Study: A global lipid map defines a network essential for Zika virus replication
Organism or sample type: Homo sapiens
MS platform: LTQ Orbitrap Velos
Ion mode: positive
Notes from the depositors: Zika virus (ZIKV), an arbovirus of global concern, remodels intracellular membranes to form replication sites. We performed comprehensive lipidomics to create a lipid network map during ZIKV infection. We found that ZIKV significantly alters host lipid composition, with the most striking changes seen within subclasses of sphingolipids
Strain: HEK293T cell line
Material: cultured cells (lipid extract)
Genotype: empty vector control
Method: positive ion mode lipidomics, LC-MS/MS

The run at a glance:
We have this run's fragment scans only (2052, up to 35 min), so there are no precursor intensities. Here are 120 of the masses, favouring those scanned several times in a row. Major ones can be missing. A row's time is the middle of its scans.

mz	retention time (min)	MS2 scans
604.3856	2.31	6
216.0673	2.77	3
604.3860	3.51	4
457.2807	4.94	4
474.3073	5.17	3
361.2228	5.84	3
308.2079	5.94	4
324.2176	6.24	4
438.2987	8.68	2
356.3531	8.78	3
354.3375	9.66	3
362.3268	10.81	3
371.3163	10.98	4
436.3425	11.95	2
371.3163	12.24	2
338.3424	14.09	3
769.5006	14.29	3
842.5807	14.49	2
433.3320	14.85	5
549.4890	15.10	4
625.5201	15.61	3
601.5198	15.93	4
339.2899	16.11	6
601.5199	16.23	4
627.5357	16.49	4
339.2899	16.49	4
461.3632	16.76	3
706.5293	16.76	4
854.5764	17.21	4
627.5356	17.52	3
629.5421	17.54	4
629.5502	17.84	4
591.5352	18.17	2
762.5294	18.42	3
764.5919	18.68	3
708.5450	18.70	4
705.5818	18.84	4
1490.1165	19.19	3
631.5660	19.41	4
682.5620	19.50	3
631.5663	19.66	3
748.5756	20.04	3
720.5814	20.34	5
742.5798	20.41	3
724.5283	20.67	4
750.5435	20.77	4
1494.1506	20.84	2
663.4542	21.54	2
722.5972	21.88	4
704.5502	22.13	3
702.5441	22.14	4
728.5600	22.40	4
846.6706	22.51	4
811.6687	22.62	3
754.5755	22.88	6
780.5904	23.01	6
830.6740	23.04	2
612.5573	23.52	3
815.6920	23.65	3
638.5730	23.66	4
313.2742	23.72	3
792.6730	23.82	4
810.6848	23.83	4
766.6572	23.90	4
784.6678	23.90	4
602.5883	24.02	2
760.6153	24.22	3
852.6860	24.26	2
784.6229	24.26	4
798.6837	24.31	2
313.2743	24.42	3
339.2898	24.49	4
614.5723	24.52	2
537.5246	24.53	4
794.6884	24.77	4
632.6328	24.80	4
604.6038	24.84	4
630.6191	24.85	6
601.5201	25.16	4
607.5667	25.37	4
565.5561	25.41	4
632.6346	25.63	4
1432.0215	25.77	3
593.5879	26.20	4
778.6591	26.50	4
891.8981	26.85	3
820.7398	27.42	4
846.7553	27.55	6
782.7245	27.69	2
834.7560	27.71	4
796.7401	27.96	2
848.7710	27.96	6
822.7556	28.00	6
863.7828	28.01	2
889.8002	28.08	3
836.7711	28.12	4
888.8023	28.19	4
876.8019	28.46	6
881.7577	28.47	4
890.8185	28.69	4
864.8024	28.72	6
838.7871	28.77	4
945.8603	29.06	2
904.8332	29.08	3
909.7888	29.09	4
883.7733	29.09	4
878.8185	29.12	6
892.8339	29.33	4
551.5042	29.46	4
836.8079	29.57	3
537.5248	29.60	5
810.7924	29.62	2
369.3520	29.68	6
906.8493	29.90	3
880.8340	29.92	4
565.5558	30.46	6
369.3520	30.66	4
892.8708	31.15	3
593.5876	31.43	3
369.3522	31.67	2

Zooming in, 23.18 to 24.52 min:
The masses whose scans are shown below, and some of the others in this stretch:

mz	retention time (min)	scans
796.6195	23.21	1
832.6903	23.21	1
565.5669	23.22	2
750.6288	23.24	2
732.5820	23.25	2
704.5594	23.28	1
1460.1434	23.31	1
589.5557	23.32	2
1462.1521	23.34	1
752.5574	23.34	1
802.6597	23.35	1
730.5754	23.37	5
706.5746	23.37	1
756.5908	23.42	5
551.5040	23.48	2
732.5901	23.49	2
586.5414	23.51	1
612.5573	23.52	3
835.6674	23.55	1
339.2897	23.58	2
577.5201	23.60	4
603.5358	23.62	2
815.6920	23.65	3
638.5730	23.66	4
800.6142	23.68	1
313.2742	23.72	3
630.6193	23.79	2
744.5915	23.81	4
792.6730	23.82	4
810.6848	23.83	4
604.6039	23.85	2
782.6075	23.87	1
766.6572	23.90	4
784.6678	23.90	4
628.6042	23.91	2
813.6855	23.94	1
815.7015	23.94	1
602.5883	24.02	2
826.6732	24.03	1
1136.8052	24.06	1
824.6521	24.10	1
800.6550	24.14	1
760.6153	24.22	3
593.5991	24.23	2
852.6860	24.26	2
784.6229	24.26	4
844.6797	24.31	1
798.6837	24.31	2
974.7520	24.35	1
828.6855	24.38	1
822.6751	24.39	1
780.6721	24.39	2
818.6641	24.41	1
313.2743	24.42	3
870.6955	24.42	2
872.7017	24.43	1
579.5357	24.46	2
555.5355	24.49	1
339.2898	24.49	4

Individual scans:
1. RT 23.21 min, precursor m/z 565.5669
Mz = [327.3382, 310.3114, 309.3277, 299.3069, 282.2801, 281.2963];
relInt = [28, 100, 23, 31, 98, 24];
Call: Tentatively N-[2-(hexadecanoylamino)ethyl]octadecanamide, CCCCCCCCCCCCCCCCCC(=O)NCCNC(=O)CCCCCCCCCCCCCCC or a related isomer (C36H72N2O2, [M+H]+). Likely class: Fatty Acyls.
Chance of each structure for C36H72N2O2 [M+H]+:
0.43 N-[2-(hexadecanoylamino)ethyl]octadecanamide, CCCCCCCCCCCCCCCCCC(=O)NCCNC(=O)CCCCCCCCCCCCCCC
0.57 something else
Peak formulas, by exact mass:
327.3382 C20H43N2O+
310.3114 C20H40NO+
309.3277 C20H41N2+
299.3069 C18H39N2O+
282.2801 C18H36NO+
281.2963 C18H37N2+

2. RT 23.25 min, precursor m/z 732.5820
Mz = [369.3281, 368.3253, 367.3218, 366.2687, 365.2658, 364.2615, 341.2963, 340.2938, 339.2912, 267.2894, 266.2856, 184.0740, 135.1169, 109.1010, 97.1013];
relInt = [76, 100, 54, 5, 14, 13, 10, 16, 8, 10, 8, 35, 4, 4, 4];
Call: Best ion formula, uncertain: C41H81NO7P+. The selected precursor is its M+2 isotope peak.

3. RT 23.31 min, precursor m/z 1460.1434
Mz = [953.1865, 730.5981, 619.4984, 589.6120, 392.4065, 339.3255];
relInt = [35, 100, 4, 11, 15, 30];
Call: Composition C82H161N2O14P2+; not identified further. This ion alone may not settle the call. Some main peaks are unassigned, so the spectrum may be mixed.

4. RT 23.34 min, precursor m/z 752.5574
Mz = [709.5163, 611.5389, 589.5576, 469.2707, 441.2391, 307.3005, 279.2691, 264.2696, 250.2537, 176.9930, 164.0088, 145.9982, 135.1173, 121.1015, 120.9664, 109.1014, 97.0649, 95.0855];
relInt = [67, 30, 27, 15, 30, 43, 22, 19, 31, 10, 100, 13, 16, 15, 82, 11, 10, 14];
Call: Probably PE O-36:2, C41H80NO7P, as [M+Na]+. This ion alone may not settle the call.
Peak formulas, by exact mass:
709.5163 C39H75NaO7P+ loss of C2H5N
611.5389 C39H72NaO3+
589.5576 C39H73O3+
469.2707 C23H43NaO6P+
441.2391 C21H39NaO6P+
307.3005 C21H39O+
279.2691 C19H35O+
264.2696 C18H34N+
250.2537 C17H32N+
176.9930 C3H7NaO5P+
164.0088 C2H8NNaO4P+
145.9982 C2H6NNaO3P+
135.1173 C10H15+
121.1015 C9H13+
109.1014 C8H13+
97.0649 C6H9O+
95.0855 C7H11+

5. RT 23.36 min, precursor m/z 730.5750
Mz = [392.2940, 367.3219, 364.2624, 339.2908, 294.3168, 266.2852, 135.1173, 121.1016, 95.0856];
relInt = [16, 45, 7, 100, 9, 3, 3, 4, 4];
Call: Comes out with scan 4, and together they fit one molecule, C41H80NO7P, as [M+Na]+ there and [M+H]+ here. That would make the ion C41H81NO7P+.
Peak formulas, by exact mass:
392.2940 C20H43NO4P+
367.3219 C23H43O3+
364.2624 C18H39NO4P+
339.2908 C21H39O3+
294.3168 C20H40N+

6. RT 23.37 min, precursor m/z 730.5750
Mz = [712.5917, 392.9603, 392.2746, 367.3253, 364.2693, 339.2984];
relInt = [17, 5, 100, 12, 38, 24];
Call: Elutes with scan 4, and together they fit one molecule, C41H80NO7P, as [M+Na]+ there and [M+H]+ here. So this ion is probably C41H81NO7P+.

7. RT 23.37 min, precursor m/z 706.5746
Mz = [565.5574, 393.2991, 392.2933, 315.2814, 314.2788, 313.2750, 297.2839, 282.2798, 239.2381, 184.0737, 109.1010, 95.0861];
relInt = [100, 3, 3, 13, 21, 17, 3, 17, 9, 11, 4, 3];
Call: Composition C39H81NO7P+; not identified further. Likely class: Glycerophospholipids.
Peak formulas, by exact mass:
565.5574 C37H73O3+
313.2750 C19H37O3+
282.2798 C18H36NO+
239.2381 C16H31O+
184.0737 C5H15NO4P+
109.1010 C8H13+

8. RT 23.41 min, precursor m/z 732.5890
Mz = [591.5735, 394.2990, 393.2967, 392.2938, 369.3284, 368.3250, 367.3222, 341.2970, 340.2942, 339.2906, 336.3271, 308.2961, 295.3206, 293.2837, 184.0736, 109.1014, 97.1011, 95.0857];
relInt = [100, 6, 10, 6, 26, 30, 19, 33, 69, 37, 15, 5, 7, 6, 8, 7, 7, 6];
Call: Best ion formula, uncertain: C41H83NO7P+. Likely class: Glycerophospholipids.
Peak formulas, by exact mass:
591.5735 C39H75O3+
392.2938 C20H43NO4P+
367.3222 C23H43O3+
339.2906 C21H39O3+
336.3271 C22H42NO+
308.2961 C20H38NO+
293.2837 C20H37O+
184.0736 C5H15NO4P+
109.1014 C8H13+
97.1011 C7H13+
95.0857 C7H11+

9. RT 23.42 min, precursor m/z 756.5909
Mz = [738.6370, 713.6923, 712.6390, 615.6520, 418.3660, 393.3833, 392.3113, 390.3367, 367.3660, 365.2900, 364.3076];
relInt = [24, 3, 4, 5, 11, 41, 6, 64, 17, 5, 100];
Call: Best ion formula, uncertain: C43H83NO7P+. A better scan would help confirm this.

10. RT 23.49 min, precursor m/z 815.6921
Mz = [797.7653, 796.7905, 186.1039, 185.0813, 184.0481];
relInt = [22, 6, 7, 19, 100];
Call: Best ion formula, uncertain: C47H94N2O6P+. The selected precursor is its M+2 isotope peak.

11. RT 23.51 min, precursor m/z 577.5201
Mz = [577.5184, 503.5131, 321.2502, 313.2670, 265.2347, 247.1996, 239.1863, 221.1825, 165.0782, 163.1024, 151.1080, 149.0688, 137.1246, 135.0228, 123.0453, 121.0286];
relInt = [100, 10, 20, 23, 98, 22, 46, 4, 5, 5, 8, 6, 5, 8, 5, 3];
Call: Composition C37H69O4+; not identified further. A better scan would help confirm this. Some main peaks are unassigned, so the spectrum may be mixed.

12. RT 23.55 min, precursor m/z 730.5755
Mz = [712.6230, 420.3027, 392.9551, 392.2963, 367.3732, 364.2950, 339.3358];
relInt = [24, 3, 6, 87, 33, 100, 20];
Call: This mass peaks at the same time as that of scan 4, and together they fit one molecule, C41H80NO7P, as [M+Na]+ there and [M+H]+ here. So this ion is probably C41H81NO7P+.

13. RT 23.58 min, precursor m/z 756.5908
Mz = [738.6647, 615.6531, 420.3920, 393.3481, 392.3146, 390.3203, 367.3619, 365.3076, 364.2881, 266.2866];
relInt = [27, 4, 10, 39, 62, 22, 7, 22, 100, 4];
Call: Best ion formula, uncertain: C43H83NO7P+. A better scan would help confirm this.

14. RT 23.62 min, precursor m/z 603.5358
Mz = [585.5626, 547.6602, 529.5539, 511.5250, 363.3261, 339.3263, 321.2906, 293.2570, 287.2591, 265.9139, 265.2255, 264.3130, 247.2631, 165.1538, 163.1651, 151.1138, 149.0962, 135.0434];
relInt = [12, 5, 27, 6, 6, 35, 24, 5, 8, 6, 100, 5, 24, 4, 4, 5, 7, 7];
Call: Best ion formula, uncertain: C39H71O4+. Some main peaks are unassigned, so the spectrum may be mixed.

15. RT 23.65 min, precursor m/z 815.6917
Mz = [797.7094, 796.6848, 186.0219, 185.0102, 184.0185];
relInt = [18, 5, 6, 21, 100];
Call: Best ion formula, uncertain: C47H94N2O6P+. The selected precursor is its M+2 isotope peak.

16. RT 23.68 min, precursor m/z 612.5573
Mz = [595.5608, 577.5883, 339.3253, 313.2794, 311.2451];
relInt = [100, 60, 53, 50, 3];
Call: Best ion formula, uncertain: C37H74NO5+. Some main peaks are unassigned, so the spectrum may be mixed.

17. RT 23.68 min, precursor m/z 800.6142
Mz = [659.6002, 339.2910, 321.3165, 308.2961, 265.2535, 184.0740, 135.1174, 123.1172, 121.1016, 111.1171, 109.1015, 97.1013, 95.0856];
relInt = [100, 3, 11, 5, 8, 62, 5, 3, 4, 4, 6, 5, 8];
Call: Composition C45H87NO8P+; not identified further. Likely class: Glycerophospholipids.
Peak formulas, by exact mass:
659.6002 C43H79O4+
321.3165 C22H41O+
308.2961 C20H38NO+
265.2535 C18H33O+
184.0740 C5H15NO4P+
135.1174 C10H15+
121.1016 C9H13+
109.1015 C8H13+
97.1013 C7H13+
95.0856 C7H11+

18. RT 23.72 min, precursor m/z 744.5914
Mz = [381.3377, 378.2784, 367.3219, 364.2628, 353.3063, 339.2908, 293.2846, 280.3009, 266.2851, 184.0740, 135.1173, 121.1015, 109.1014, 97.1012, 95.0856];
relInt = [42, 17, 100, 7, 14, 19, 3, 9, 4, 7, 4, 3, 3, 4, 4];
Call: Ion C42H83NO7P+, likely [M+H]+ of C42H82NO7P; structure open. Likely class: Glycerophospholipids.
Peak formulas, by exact mass:
381.3377 C24H45O3+
378.2784 C19H41NO4P+
367.3219 C23H43O3+
364.2628 C18H39NO4P+
353.3063 C22H41O3+
339.2908 C21H39O3+
280.3009 C19H38N+
184.0740 C5H15NO4P+
95.0856 C7H11+

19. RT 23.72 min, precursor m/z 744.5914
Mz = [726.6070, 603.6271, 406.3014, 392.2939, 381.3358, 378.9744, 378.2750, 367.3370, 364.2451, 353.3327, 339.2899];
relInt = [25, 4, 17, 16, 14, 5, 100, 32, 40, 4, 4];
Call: Composition C42H83NO7P+; not identified further. A better scan would help confirm this.

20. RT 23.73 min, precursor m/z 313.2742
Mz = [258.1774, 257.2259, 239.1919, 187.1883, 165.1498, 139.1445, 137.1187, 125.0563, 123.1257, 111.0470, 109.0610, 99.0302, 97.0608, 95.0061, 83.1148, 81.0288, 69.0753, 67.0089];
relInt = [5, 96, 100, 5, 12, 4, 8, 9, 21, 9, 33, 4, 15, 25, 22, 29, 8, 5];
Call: Best ion formula, uncertain: C19H37O3+. May be an in-source fragment. Some main peaks are unassigned, so the spectrum may be mixed.

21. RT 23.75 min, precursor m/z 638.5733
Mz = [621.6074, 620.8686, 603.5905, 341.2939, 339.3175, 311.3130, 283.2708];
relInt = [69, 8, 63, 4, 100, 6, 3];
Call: Best ion formula, uncertain: C39H76NO5+. A better scan would help confirm this. Some main peaks are unassigned, so the spectrum may be mixed.

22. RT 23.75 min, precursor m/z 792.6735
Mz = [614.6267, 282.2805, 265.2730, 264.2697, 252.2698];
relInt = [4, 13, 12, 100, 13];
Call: Probably HexCer 42:2;O2, C48H91NO8, as [M+H-H2O]+.
Peak formulas, by exact mass:
282.2805 C18H36NO+
264.2697 C18H34N+
252.2698 C17H34N+

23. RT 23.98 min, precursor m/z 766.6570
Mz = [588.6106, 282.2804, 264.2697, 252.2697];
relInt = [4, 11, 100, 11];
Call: Composition C46H88NO7+; not identified further. Likely class: Sphingolipids.
Peak formulas, by exact mass:
588.6106 C40H78NO+
282.2804 C18H36NO+
264.2697 C18H34N+
252.2697 C17H34N+

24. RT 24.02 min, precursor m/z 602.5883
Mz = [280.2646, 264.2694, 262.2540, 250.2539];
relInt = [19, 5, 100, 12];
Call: Composition C40H76NO2+; not identified further.
Peak formulas, by exact mass:
280.2646 C18H34NO+
264.2694 C18H34N+
262.2540 C18H32N+
250.2539 C17H32N+

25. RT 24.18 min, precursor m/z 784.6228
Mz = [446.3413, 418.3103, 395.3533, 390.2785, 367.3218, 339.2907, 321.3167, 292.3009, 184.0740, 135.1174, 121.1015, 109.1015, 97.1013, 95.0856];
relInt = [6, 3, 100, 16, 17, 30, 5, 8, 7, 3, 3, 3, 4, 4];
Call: Lipid PE O-40:3 (C45H86NO7P, [M+H]+); chains and positions are not fixed.
Peak formulas, by exact mass:
446.3413 C24H49NO4P+
395.3533 C25H47O3+
390.2785 C20H41NO4P+
367.3218 C23H43O3+
339.2907 C21H39O3+
321.3167 C22H41O+
292.3009 C20H38N+
184.0740 C5H15NO4P+
95.0856 C7H11+

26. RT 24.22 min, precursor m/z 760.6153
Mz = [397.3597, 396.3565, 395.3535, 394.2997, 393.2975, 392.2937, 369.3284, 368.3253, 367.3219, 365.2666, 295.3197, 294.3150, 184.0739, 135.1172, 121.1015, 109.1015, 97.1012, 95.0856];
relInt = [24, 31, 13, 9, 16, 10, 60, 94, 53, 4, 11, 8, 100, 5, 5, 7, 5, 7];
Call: Low-mass fragments fit 109.1015 C8H13+, 97.1012 C7H13+, 95.0856 C7H11+. No confident formula. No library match.

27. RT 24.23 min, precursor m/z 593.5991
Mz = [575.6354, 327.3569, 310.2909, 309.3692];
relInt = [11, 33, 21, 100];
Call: Composition C38H77N2O2+; not identified further. A better scan would help confirm this. Some main peaks are unassigned, so the spectrum may be mixed.

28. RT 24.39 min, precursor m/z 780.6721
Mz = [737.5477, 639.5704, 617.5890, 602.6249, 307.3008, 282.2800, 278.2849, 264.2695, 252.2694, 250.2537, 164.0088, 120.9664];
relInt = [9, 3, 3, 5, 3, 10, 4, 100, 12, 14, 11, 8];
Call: Ion C47H90NO7+, likely [M+H-H2O]+ of C47H91NO8; structure open. Likely class: Sphingolipids.
Peak formulas, by exact mass:
602.6249 C41H80NO+
282.2800 C18H36NO+
278.2849 C19H36N+
264.2695 C18H34N+
252.2694 C17H34N+
250.2537 C17H32N+

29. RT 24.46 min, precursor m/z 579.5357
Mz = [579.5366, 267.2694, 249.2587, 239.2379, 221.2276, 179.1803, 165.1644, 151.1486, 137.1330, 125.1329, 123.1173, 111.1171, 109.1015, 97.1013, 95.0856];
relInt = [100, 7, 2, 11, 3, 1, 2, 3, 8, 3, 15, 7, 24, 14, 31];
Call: Composition C37H71O4+; not identified further. Likely class: Glycerolipids.
Peak formulas, by exact mass:
579.5366 C37H71O4+ (precursor)
267.2694 C18H35O+
249.2587 C18H33+
239.2379 C16H31O+
221.2276 C16H29+
165.1644 C12H21+
151.1486 C11H19+
137.1330 C10H17+
125.1329 C9H17+
123.1173 C9H15+
111.1171 C8H15+
109.1015 C8H13+
97.1013 C7H13+
95.0856 C7H11+

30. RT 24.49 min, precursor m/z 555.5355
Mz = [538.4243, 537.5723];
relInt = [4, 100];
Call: Likely inorganic or metal-containing ion.

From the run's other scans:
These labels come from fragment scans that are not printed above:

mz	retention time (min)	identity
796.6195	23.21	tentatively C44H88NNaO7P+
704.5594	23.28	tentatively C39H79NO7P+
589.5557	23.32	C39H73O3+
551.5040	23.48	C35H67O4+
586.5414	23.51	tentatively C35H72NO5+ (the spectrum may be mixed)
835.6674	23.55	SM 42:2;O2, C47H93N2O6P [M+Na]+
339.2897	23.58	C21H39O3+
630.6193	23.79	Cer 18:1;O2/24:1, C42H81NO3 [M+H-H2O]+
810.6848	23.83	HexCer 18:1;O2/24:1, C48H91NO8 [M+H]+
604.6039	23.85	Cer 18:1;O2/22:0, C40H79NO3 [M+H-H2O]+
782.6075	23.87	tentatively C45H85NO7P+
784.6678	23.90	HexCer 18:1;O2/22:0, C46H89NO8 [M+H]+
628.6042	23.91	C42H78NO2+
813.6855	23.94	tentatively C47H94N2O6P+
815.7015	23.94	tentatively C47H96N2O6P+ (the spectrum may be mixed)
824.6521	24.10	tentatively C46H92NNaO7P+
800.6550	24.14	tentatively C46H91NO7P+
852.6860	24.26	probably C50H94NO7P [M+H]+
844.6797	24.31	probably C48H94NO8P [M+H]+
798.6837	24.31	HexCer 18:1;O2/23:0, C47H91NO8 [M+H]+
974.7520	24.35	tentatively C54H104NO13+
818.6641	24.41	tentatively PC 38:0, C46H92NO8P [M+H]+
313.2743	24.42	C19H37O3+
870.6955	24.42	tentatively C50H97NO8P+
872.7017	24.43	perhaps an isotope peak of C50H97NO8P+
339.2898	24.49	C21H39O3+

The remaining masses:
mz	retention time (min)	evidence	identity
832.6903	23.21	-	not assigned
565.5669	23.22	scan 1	tentatively N-[2-(hexadecanoylamino)ethyl]octadecanamide or an isomer, C36H72N2O2 [M+H]+, usually a lab contaminant
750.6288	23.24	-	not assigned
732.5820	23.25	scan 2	perhaps an isotope peak of C41H81NO7P+
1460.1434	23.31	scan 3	probably C82H161N2O14P2+ (the spectrum may be mixed)
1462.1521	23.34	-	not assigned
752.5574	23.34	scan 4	likely PE O-36:2, C41H80NO7P [M+Na]+
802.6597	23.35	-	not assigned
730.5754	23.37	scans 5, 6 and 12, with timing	probably [M+H]+ of the molecule that gives 752.5574 (likely PE O-36:2)
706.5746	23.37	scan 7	C39H81NO7P+
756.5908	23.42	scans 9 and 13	tentatively C43H83NO7P+
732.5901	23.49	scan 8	tentatively C41H83NO7P+
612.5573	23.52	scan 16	tentatively C37H74NO5+ (the spectrum may be mixed)
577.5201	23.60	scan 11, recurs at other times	probably C37H69O4+ (the spectrum may be mixed) (perhaps background, or a peak's tail)
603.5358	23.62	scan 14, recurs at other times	tentatively C39H71O4+ (the spectrum may be mixed) (perhaps background, or a peak's tail)
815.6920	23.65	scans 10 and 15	perhaps an isotope peak of C47H94N2O6P+
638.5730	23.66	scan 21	tentatively C39H76NO5+ (the spectrum may be mixed)
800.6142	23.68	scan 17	C45H87NO8P+
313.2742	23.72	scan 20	tentatively C19H37O3+ (the spectrum may be mixed)
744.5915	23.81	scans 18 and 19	probably C42H82NO7P [M+H]+
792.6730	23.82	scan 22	likely HexCer 42:2;O2, C48H91NO8 [M+H-H2O]+
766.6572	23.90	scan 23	C46H88NO7+
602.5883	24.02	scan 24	C40H76NO2+
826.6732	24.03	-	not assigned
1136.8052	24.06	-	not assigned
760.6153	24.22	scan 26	not assigned
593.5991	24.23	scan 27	probably C38H77N2O2+ (the spectrum may be mixed)
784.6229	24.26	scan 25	PE O-40:3, C45H86NO7P [M+H]+
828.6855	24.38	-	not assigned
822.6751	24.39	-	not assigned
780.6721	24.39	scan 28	probably C47H91NO8 [M+H-H2O]+
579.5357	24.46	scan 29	C37H71O4+
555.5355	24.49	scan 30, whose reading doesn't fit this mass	not assigned

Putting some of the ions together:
- At 23.34 min, 2 masses probably come from one molecule, likely PE O-36:2 (C41H80NO7P): 752.5574 [M+Na]+ and 730.5754 [M+H]+.